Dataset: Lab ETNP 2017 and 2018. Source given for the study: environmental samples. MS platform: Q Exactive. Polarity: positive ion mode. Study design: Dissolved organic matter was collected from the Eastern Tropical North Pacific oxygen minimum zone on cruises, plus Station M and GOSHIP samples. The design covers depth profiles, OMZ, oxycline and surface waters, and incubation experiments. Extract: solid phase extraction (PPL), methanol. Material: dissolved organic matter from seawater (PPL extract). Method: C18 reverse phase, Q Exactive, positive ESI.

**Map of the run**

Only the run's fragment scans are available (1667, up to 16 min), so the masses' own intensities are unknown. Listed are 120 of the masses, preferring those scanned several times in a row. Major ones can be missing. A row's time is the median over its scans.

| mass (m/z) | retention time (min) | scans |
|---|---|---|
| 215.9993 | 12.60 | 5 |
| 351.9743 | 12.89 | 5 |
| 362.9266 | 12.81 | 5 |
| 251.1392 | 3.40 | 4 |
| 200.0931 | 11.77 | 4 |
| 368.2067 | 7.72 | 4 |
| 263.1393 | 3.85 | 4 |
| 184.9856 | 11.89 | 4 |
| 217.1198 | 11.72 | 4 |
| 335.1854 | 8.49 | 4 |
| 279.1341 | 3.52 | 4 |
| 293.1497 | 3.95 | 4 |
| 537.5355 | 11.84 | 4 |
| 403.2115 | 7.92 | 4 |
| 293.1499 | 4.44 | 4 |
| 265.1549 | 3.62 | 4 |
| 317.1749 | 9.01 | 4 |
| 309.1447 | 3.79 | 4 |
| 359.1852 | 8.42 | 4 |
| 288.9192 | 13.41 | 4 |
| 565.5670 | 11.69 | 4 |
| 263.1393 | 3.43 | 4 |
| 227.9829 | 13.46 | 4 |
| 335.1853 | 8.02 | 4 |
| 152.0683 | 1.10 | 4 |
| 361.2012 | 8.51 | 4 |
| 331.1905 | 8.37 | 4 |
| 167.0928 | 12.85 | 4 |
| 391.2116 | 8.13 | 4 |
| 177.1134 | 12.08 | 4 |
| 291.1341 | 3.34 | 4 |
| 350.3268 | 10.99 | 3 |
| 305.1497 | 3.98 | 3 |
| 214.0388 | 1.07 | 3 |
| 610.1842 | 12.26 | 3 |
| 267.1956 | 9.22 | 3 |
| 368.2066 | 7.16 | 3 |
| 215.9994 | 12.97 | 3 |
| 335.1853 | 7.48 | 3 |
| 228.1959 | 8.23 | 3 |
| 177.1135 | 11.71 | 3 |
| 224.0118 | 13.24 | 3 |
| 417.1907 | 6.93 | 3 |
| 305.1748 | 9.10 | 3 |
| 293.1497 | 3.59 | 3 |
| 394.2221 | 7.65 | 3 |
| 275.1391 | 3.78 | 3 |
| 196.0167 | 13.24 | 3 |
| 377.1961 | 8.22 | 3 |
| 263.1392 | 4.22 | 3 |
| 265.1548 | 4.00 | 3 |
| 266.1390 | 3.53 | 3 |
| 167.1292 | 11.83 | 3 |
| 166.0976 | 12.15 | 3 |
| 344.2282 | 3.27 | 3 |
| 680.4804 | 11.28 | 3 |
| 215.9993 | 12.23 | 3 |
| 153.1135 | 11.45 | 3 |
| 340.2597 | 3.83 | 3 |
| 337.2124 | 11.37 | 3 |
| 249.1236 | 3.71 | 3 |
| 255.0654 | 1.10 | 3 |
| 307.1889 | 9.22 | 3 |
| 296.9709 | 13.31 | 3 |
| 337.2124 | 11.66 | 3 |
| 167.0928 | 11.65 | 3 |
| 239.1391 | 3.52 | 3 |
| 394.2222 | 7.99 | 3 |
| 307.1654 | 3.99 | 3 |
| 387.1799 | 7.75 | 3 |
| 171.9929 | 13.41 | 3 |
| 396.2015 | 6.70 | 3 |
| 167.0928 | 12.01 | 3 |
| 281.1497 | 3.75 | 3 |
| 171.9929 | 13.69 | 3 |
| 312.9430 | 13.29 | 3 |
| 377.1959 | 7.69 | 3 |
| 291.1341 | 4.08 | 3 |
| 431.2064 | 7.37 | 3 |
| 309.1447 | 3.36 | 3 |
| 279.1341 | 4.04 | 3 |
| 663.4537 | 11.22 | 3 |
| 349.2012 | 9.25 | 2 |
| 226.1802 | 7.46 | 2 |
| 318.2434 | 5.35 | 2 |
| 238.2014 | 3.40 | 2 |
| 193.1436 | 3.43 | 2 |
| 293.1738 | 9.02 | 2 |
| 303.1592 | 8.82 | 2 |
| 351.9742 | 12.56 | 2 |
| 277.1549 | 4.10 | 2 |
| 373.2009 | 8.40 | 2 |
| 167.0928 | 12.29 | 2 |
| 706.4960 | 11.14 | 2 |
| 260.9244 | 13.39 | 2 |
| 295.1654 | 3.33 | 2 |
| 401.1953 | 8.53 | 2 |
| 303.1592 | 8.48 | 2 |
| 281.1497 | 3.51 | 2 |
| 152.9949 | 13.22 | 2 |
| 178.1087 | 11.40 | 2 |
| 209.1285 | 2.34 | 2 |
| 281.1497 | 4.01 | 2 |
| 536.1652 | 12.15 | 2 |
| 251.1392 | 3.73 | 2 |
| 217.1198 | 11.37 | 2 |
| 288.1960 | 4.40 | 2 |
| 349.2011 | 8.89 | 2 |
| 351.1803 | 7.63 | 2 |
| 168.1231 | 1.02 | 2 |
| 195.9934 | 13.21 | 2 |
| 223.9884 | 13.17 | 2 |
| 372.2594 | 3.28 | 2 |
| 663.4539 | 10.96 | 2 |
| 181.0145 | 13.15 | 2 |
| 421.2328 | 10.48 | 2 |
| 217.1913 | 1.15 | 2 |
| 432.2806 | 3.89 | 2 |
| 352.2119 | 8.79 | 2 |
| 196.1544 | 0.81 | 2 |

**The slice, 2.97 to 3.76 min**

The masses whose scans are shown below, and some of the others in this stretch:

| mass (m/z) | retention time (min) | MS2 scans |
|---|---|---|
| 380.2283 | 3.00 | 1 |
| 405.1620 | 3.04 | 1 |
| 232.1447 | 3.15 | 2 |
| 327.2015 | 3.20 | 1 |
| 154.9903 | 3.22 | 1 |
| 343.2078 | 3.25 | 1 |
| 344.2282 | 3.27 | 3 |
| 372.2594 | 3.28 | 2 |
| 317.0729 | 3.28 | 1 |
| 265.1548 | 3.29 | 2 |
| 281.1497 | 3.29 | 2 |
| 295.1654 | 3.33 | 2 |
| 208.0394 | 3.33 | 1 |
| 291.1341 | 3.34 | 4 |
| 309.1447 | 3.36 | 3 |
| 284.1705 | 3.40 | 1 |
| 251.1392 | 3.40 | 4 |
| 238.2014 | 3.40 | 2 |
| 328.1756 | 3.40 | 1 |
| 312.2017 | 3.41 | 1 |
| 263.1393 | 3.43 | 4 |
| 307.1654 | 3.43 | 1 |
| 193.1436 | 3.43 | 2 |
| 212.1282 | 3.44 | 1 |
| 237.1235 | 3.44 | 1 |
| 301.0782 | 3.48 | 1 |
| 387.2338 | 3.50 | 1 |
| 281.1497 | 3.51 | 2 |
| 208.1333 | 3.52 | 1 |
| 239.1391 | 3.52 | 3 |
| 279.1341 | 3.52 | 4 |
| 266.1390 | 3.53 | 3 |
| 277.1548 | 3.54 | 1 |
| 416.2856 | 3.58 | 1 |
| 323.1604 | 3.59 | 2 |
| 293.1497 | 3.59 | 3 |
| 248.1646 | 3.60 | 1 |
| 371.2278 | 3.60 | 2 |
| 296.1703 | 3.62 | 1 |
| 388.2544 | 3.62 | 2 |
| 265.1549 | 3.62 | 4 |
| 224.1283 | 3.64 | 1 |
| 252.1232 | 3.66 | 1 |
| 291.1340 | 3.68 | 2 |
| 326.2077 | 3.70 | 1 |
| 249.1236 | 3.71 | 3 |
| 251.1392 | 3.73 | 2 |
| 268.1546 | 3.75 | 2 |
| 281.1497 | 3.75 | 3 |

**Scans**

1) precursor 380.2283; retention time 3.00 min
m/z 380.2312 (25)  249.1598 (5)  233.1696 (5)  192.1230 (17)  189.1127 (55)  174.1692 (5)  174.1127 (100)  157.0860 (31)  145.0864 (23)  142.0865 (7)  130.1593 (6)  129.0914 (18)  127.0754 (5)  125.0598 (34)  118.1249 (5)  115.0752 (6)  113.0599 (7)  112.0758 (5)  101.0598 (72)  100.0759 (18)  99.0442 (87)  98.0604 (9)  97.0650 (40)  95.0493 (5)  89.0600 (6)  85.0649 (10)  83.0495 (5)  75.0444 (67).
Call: C17H34NO8+; most likely C17H33NO8 as [M+H]+. No structure assigned. This scan alone may not settle the call.
Peaks: 380.2312: C17H34NO8+ (precursor); 192.1230: C8H18NO4+; 189.1127: C9H17O4+; 174.1127: C8H16NO3+; 157.0860: C8H13O3+; 145.0864: C7H13O3+; 142.0865: C7H12NO2+; 130.1593: C8H20N+; 129.0914: C7H13O2+; 127.0754: C7H11O2+; 125.0598: C7H9O2+; 115.0752: C6H11O2+; 113.0599: C6H9O2+; 112.0758: C6H10NO+; 101.0598: C5H9O2+; 100.0759: C5H10NO+; 99.0442: C5H7O2+; 98.0604: C5H8NO+; 97.0650: C6H9O+; 95.0493: C6H7O+; 89.0600: C4H9O2+; 85.0649: C5H9O+; 83.0495: C5H7O+; 75.0444: C3H7O2+

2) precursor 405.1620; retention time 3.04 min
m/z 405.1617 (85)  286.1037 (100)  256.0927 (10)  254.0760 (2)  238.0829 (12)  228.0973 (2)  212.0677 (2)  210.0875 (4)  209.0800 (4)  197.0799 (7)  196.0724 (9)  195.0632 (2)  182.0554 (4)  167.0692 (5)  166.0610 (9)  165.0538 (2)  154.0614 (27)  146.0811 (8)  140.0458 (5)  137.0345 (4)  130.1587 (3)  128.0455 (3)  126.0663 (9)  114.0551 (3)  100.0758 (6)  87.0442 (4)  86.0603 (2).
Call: Small ions: 154.0614 C6H8N3O2+, 146.0811 C6H12NO3+, 126.0663 C5H8N3O+, 100.0758 C5H10NO+. Tentative formulas, best first: C15H25N4O9+ 0.41. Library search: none.

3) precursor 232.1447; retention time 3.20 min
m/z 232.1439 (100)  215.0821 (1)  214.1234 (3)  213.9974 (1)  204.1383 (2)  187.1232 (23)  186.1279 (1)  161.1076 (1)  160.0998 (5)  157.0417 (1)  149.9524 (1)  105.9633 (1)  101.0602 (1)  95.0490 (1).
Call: Tentative composition C13H18N3O+.
Peaks: 232.1439: C13H18N3O+ (precursor); 187.1232: C12H15N2+ loss of CH3NO; 161.1076: C10H13N2+ loss of C3H5NO; 160.0998: C10H12N2+•

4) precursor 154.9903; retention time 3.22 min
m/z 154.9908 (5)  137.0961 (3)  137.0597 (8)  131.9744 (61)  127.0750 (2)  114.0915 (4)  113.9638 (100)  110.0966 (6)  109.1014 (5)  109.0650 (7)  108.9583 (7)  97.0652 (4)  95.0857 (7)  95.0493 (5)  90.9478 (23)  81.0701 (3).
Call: Probably not a sample metabolite as such: iron adduct ion, FeC4H7N2O+.

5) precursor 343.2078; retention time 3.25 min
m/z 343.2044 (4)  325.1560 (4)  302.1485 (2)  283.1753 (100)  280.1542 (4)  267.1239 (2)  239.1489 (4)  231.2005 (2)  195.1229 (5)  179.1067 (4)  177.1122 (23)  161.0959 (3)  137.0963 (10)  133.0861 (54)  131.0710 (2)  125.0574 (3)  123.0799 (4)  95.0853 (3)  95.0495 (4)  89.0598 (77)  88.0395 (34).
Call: Tentatively NC(=O)OCCOCCOCCOCCOCCOCCO (C13H27NO8, [M+NH4]+).
Peaks: 343.2044: C13H31N2O8+ (precursor); 283.1753: C12H27O7+ loss of CH4N2O; 195.1229: C8H19O5+; 179.1067: C11H15O2+; 177.1122: C8H17O4+; 137.0963: C9H13O+; 133.0861: C6H13O3+; 123.0799: C8H11O+; 95.0495: C6H7O+; 89.0598: C4H9O2+; 88.0395: C3H6NO2+
Candidates for C13H27NO8 [M+NH4]+, with the chance of each: 0.61 NC(=O)OCCOCCOCCOCCOCCOCCO; 0.39 other

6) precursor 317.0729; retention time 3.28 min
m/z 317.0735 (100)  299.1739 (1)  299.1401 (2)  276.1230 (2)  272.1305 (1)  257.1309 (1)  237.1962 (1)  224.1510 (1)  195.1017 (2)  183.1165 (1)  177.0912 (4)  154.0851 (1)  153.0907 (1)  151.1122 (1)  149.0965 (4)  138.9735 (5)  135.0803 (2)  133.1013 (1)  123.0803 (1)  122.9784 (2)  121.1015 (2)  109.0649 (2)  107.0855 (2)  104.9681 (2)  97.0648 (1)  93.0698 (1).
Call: Small ions: 135.0803 C9H11O+, 123.0803 C8H11O+, 109.0649 C7H9O+, 107.0855 C8H11+, 97.0648 C6H9O+, 93.0698 C7H9+. Formula: undetermined. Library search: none.

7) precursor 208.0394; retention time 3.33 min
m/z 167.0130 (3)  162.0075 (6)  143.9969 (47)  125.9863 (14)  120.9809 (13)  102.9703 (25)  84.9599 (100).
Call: Probably not a sample metabolite as such: calcium adduct ion, CaC7H10N3O2+.

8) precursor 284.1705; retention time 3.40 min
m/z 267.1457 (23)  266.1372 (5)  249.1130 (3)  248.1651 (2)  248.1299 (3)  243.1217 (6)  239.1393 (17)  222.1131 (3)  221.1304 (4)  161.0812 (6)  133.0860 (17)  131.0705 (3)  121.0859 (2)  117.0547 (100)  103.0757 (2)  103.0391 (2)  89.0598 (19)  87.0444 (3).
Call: Tentatively COC(=O)COCCOCCOCCOCCO (C11H22O7, [M+NH4]+).
Peaks: 133.0860: C6H13O3+; 117.0547: C5H9O3+; 89.0598: C4H9O2+
Candidates for C11H22O7 [M+NH4]+, with the chance of each: 0.67 COC(=O)COCCOCCOCCOCCO; 0.33 other

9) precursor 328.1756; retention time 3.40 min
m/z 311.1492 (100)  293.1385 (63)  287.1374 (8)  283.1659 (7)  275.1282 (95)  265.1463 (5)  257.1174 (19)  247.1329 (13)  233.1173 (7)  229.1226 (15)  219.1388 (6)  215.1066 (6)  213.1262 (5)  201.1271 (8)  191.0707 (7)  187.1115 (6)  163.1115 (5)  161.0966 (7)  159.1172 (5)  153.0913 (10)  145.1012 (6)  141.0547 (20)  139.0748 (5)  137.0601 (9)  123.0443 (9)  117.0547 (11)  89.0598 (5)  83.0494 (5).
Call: C16H26NO6+; most likely C16H22O6 as [M+NH4]+. No structure assigned.
Peaks: 311.1492: C16H23O6+ loss of NH3; 293.1385: C16H21O5+ loss of H2O + NH3; 275.1282: C16H19O4+ loss of 2 H2O + NH3; 257.1174: C16H17O3+; 247.1329: C15H19O3+; 233.1173: C14H17O3+; 229.1226: C15H17O2+; 219.1388: C14H19O2+; 215.1066: C14H15O2+; 201.1271: C14H17O+; 187.1115: C13H15O+; 163.1115: C11H15O+; 161.0966: C11H13O+; 159.1172: C12H15+; 153.0913: C9H13O2+; 145.1012: C11H13+; 141.0547: C7H9O3+; 139.0748: C8H11O2+; 137.0601: C8H9O2+; 123.0443: C7H7O2+; 117.0547: C5H9O3+; 89.0598: C4H9O2+; 83.0494: C5H7O+

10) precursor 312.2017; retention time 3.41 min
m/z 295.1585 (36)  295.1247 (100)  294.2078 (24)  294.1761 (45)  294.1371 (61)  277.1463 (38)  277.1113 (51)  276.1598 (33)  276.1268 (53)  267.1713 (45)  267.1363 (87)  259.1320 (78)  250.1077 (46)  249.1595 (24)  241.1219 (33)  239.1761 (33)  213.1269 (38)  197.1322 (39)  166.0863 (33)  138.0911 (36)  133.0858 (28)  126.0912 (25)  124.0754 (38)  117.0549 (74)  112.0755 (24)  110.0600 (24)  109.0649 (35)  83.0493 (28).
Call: The ion is C13H30NO7+. This scan alone may not settle the call.

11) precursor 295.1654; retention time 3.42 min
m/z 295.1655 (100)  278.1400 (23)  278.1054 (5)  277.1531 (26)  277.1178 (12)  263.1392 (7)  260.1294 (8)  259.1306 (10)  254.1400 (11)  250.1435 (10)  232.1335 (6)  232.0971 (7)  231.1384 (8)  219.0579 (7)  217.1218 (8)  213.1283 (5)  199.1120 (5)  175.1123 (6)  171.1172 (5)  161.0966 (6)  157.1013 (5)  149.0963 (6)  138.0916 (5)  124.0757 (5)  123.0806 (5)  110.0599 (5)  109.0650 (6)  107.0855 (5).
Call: Tentative composition C15H23N2O4+.
Peaks: 295.1655: C15H23N2O4+ (precursor); 263.1392: C14H19N2O3+ loss of CH4O; 260.1294: C15H18NO3+ loss of H2O + NH3; 250.1435: C14H20NO3+ loss of CH3NO; 232.1335: C14H18NO2+ loss of CH5NO2; 232.0971: C13H14NO3+; 217.1218: C14H17O2+ loss of CH6N2O2; 199.1120: C14H15O+; 175.1123: C12H15O+; 171.1172: C13H15+; 161.0966: C11H13O+; 157.1013: C12H13+; 149.0963: C10H13O+; 138.0916: C8H12NO+; 124.0757: C7H10NO+; 123.0806: C8H11O+; 110.0599: C6H8NO+; 109.0650: C7H9O+; 107.0855: C8H11+

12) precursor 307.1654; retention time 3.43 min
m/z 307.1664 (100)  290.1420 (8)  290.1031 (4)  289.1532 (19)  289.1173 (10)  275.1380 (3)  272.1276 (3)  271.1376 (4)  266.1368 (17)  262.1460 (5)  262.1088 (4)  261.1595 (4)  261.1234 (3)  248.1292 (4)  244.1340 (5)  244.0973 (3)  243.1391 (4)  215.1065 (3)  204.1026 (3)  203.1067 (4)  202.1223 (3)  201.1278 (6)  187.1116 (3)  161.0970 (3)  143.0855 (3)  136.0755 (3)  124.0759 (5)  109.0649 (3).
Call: Tentative composition C16H23N2O4+.
Peaks: 307.1664: C16H23N2O4+ (precursor); 272.1276: C16H18NO3+ loss of H2O + NH3; 261.1595: C15H21N2O2+ loss of CH2O2; 261.1234: C14H17N2O3+ loss of C2H6O; 248.1292: C14H18NO3+ loss of C2H5NO; 244.1340: C15H18NO2+ loss of CH5NO2; 244.0973: C14H14NO3+; 215.1065: C14H15O2+ loss of C2H8N2O2; 204.1026: C12H14NO2+; 203.1067: C13H15O2+; 202.1223: C13H16NO+; 201.1278: C14H17O+; 187.1116: C13H15O+; 161.0970: C11H13O+; 143.0855: C11H11+; 136.0755: C8H10NO+; 124.0759: C7H10NO+; 109.0649: C7H9O+

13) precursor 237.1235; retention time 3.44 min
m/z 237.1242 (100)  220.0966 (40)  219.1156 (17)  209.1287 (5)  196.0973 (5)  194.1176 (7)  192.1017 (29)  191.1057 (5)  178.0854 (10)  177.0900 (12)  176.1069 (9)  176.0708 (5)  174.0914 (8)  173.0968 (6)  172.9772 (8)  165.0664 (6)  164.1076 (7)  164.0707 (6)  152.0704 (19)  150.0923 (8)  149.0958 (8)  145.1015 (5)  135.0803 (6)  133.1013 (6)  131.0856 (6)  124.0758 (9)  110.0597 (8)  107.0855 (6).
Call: The ion is C12H17N2O3+.
Peaks: 237.1242: C12H17N2O3+ (precursor); 220.0966: C12H14NO3+ loss of NH3; 209.1287: C11H17N2O2+ loss of CO; 196.0973: C10H14NO3+ loss of C2H3N; 194.1176: C11H16NO2+ loss of HNCO; 192.1017: C11H14NO2+ loss of CH3NO; 176.1069: C11H14NO+ loss of CH3NO2; 176.0708: C10H10NO2+ loss of C2H7NO; 174.0914: C11H12NO+ loss of CH5NO2; 165.0664: C8H9N2O2+ loss of C4H8O; 164.1076: C10H14NO+ loss of C2H3NO2; 164.0707: C9H10NO2+ loss of C3H7NO; 152.0704: C8H10NO2+ loss of C4H7NO; 150.0923: C9H12NO+ loss of C3H5NO2; 149.0958: C10H13O+ loss of C2H4N2O2; 145.1015: C11H13+ loss of CH4N2O3; 135.0803: C9H11O+; 133.1013: C10H13+; 131.0856: C10H11+; 124.0758: C7H10NO+; 110.0597: C6H8NO+; 107.0855: C8H11+

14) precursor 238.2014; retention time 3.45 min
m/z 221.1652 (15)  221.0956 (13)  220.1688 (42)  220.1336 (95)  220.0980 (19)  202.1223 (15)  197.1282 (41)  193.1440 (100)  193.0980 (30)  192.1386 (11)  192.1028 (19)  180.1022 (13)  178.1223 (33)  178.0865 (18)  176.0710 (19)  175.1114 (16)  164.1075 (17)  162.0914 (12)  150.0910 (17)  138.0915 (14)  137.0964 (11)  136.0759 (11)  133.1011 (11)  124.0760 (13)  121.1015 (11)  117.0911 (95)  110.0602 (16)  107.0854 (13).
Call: Tentative composition C11H28NO4+. This scan alone may not settle the call.

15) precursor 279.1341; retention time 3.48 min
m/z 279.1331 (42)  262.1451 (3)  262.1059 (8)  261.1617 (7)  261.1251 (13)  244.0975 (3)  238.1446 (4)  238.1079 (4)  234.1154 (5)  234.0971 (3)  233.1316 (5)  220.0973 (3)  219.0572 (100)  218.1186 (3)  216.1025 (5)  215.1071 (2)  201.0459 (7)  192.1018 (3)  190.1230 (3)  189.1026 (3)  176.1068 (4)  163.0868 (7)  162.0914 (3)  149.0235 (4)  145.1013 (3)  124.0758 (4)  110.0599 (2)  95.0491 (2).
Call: The ion is C14H19N2O4+. This scan alone may not settle the call.

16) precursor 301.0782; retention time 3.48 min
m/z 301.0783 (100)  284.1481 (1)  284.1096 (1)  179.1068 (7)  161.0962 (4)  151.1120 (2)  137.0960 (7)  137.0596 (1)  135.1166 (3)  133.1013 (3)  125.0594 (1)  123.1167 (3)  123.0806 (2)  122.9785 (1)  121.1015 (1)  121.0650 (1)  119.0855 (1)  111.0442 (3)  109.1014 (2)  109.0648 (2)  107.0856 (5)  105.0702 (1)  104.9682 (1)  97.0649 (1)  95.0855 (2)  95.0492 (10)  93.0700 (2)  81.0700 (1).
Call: Small ions: 137.0960 C9H13O+, 125.0594 C7H9O2+, 123.0806 C8H11O+, 121.1015 C9H13+, 121.0650 C8H9O+, 119.0855 C9H11+, 111.0442 C6H7O2+, 109.0648 C7H9O+, 107.0856 C8H11+, 105.0702 C8H9+, 97.0649 C6H9O+, 95.0855 C7H11+, 95.0492 C6H7O+, 93.0700 C7H9+, 81.0700 C6H9+. Formula: undetermined. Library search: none.

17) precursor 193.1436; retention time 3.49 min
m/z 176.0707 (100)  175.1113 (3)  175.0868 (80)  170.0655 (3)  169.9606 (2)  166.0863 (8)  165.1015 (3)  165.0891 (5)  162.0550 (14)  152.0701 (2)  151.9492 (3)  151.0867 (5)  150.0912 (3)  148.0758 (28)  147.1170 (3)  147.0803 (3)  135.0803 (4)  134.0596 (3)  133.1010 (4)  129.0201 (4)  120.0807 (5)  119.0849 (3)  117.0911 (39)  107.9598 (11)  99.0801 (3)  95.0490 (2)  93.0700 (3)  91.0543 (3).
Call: The ion is C9H21O4+. This scan alone may not settle the call. Some main peaks are unassigned, so the spectrum may be mixed.

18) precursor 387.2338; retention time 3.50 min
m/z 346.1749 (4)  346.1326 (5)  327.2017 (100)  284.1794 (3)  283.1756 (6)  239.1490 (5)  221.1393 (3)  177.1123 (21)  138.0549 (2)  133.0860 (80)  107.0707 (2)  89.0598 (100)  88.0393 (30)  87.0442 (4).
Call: C15H35N2O9+; most likely C15H31NO9 as [M+NH4]+. No structure assigned.
Peaks: 327.2017: C14H31O8+ loss of CH4N2O; 283.1756: C12H27O7+; 239.1490: C10H23O6+; 177.1123: C8H17O4+; 133.0860: C6H13O3+; 89.0598: C4H9O2+; 88.0393: C3H6NO2+
Candidates for C15H31NO9 [M+NH4]+, with the chance of each: 0.20 NC(=O)OCCOCCOCCOCCOCCOCCOCCO (in silico); 0.80 other

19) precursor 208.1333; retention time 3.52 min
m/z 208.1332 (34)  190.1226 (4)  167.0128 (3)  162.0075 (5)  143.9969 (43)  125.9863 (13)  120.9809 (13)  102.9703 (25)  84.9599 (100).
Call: Tentative composition C12H18NO2+. Possibly formed in the source. Some main peaks are unassigned, so the spectrum may be mixed.

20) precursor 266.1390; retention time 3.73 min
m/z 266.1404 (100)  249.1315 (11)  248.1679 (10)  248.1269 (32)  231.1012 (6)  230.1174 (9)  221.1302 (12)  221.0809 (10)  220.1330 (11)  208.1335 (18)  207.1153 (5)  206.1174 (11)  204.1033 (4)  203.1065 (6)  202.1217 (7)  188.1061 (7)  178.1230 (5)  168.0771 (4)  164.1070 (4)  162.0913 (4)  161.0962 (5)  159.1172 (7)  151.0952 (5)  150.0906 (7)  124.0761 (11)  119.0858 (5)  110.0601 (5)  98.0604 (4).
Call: The ion is C14H20NO4+.
Peaks: 266.1404: C14H20NO4+ (precursor); 231.1012: C14H15O3+ loss of H2O + NH3; 230.1174: C14H16NO2+ loss of 2 H2O; 221.0809: C12H13O4+ loss of C2H7N; 220.1330: C13H18NO2+ loss of CH2O2; 208.1335: C12H18NO2+ loss of C2H2O2; 206.1174: C12H16NO2+ loss of C2H4O2; 203.1065: C13H15O2+ loss of CH5NO2; 178.1230: C11H16NO+ loss of C3H4O3; 164.1070: C10H14NO+; 162.0913: C10H12NO+; 161.0962: C11H13O+; 159.1172: C12H15+; 150.0906: C9H12NO+; 124.0761: C7H10NO+; 119.0858: C9H11+; 110.0601: C6H8NO+; 98.0604: C5H8NO+

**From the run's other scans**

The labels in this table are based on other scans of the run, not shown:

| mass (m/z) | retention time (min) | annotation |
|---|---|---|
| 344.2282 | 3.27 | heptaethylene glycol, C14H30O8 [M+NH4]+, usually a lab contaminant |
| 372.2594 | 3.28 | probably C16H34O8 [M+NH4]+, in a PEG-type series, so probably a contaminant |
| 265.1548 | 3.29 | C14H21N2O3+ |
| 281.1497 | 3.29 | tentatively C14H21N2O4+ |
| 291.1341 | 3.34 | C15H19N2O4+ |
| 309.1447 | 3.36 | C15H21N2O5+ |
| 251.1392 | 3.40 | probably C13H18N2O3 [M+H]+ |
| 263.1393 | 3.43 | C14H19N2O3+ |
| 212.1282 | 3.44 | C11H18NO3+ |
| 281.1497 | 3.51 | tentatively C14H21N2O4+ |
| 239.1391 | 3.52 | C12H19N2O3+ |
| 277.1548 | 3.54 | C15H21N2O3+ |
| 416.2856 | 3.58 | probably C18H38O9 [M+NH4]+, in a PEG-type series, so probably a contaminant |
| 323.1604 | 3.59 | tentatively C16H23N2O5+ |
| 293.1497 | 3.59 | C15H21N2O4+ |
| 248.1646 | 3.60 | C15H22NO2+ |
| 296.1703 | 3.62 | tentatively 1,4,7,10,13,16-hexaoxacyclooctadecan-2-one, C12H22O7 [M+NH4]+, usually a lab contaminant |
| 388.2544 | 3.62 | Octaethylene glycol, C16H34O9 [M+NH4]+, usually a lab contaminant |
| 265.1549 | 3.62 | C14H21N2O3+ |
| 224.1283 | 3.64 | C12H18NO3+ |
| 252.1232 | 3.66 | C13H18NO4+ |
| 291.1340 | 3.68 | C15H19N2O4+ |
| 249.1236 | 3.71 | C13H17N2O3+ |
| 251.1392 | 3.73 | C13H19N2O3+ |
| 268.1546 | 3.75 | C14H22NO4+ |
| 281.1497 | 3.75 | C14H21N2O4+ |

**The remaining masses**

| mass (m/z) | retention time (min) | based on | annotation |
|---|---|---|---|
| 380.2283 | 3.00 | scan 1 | probably C17H33NO8 [M+H]+ |
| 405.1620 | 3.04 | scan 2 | unknown |
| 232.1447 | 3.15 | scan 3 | tentatively C13H18N3O+ |
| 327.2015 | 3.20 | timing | probably [M+H]+ of the molecule that gives 344.2282 (heptaethylene glycol), usually a lab contaminant |
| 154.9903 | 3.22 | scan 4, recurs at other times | probably an iron adduct ion (perhaps background, or a peak's tail) |
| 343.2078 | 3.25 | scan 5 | tentatively NC(=O)OCCOCCOCCOCCOCCOCCO, C13H27NO8 [M+NH4]+, usually a lab contaminant |
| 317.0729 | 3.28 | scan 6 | unknown |
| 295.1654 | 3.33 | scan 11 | tentatively C15H23N2O4+ |
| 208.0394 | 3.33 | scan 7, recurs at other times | probably a calcium adduct ion (perhaps background, or a peak's tail) |
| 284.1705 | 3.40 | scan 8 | tentatively COC(=O)COCCOCCOCCOCCO, C11H22O7 [M+NH4]+, usually a lab contaminant |
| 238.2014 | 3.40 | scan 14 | tentatively C11H28NO4+ |
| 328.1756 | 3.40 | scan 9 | probably C16H22O6 [M+NH4]+ |
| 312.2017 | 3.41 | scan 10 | probably C13H30NO7+ |
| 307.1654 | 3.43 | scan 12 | tentatively C16H23N2O4+ |
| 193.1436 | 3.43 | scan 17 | probably C9H21O4+ (the spectrum may be mixed) |
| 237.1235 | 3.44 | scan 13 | C12H17N2O3+ |
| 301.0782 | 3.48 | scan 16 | unknown |
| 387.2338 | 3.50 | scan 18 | probably C15H31NO9 [M+NH4]+ |
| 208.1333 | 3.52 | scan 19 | tentatively C12H18NO2+ (the spectrum may be mixed) |
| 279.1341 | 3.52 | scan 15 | probably C14H19N2O4+ |
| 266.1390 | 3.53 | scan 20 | C14H20NO4+ |
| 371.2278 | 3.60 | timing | probably [M+H]+ of the molecule that gives 388.2544 (Octaethylene glycol), usually a lab contaminant |
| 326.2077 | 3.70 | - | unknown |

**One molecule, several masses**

- At 3.27 min, 2 masses probably come from one molecule, heptaethylene glycol (C14H30O8), usually a lab contaminant: 344.2282 [M+NH4]+ and 327.2015 [M+H]+.
- At 3.62 min, 2 masses probably come from one molecule, Octaethylene glycol (C16H34O9), usually a lab contaminant: 388.2544 [M+NH4]+ and 371.2278 [M+H]+.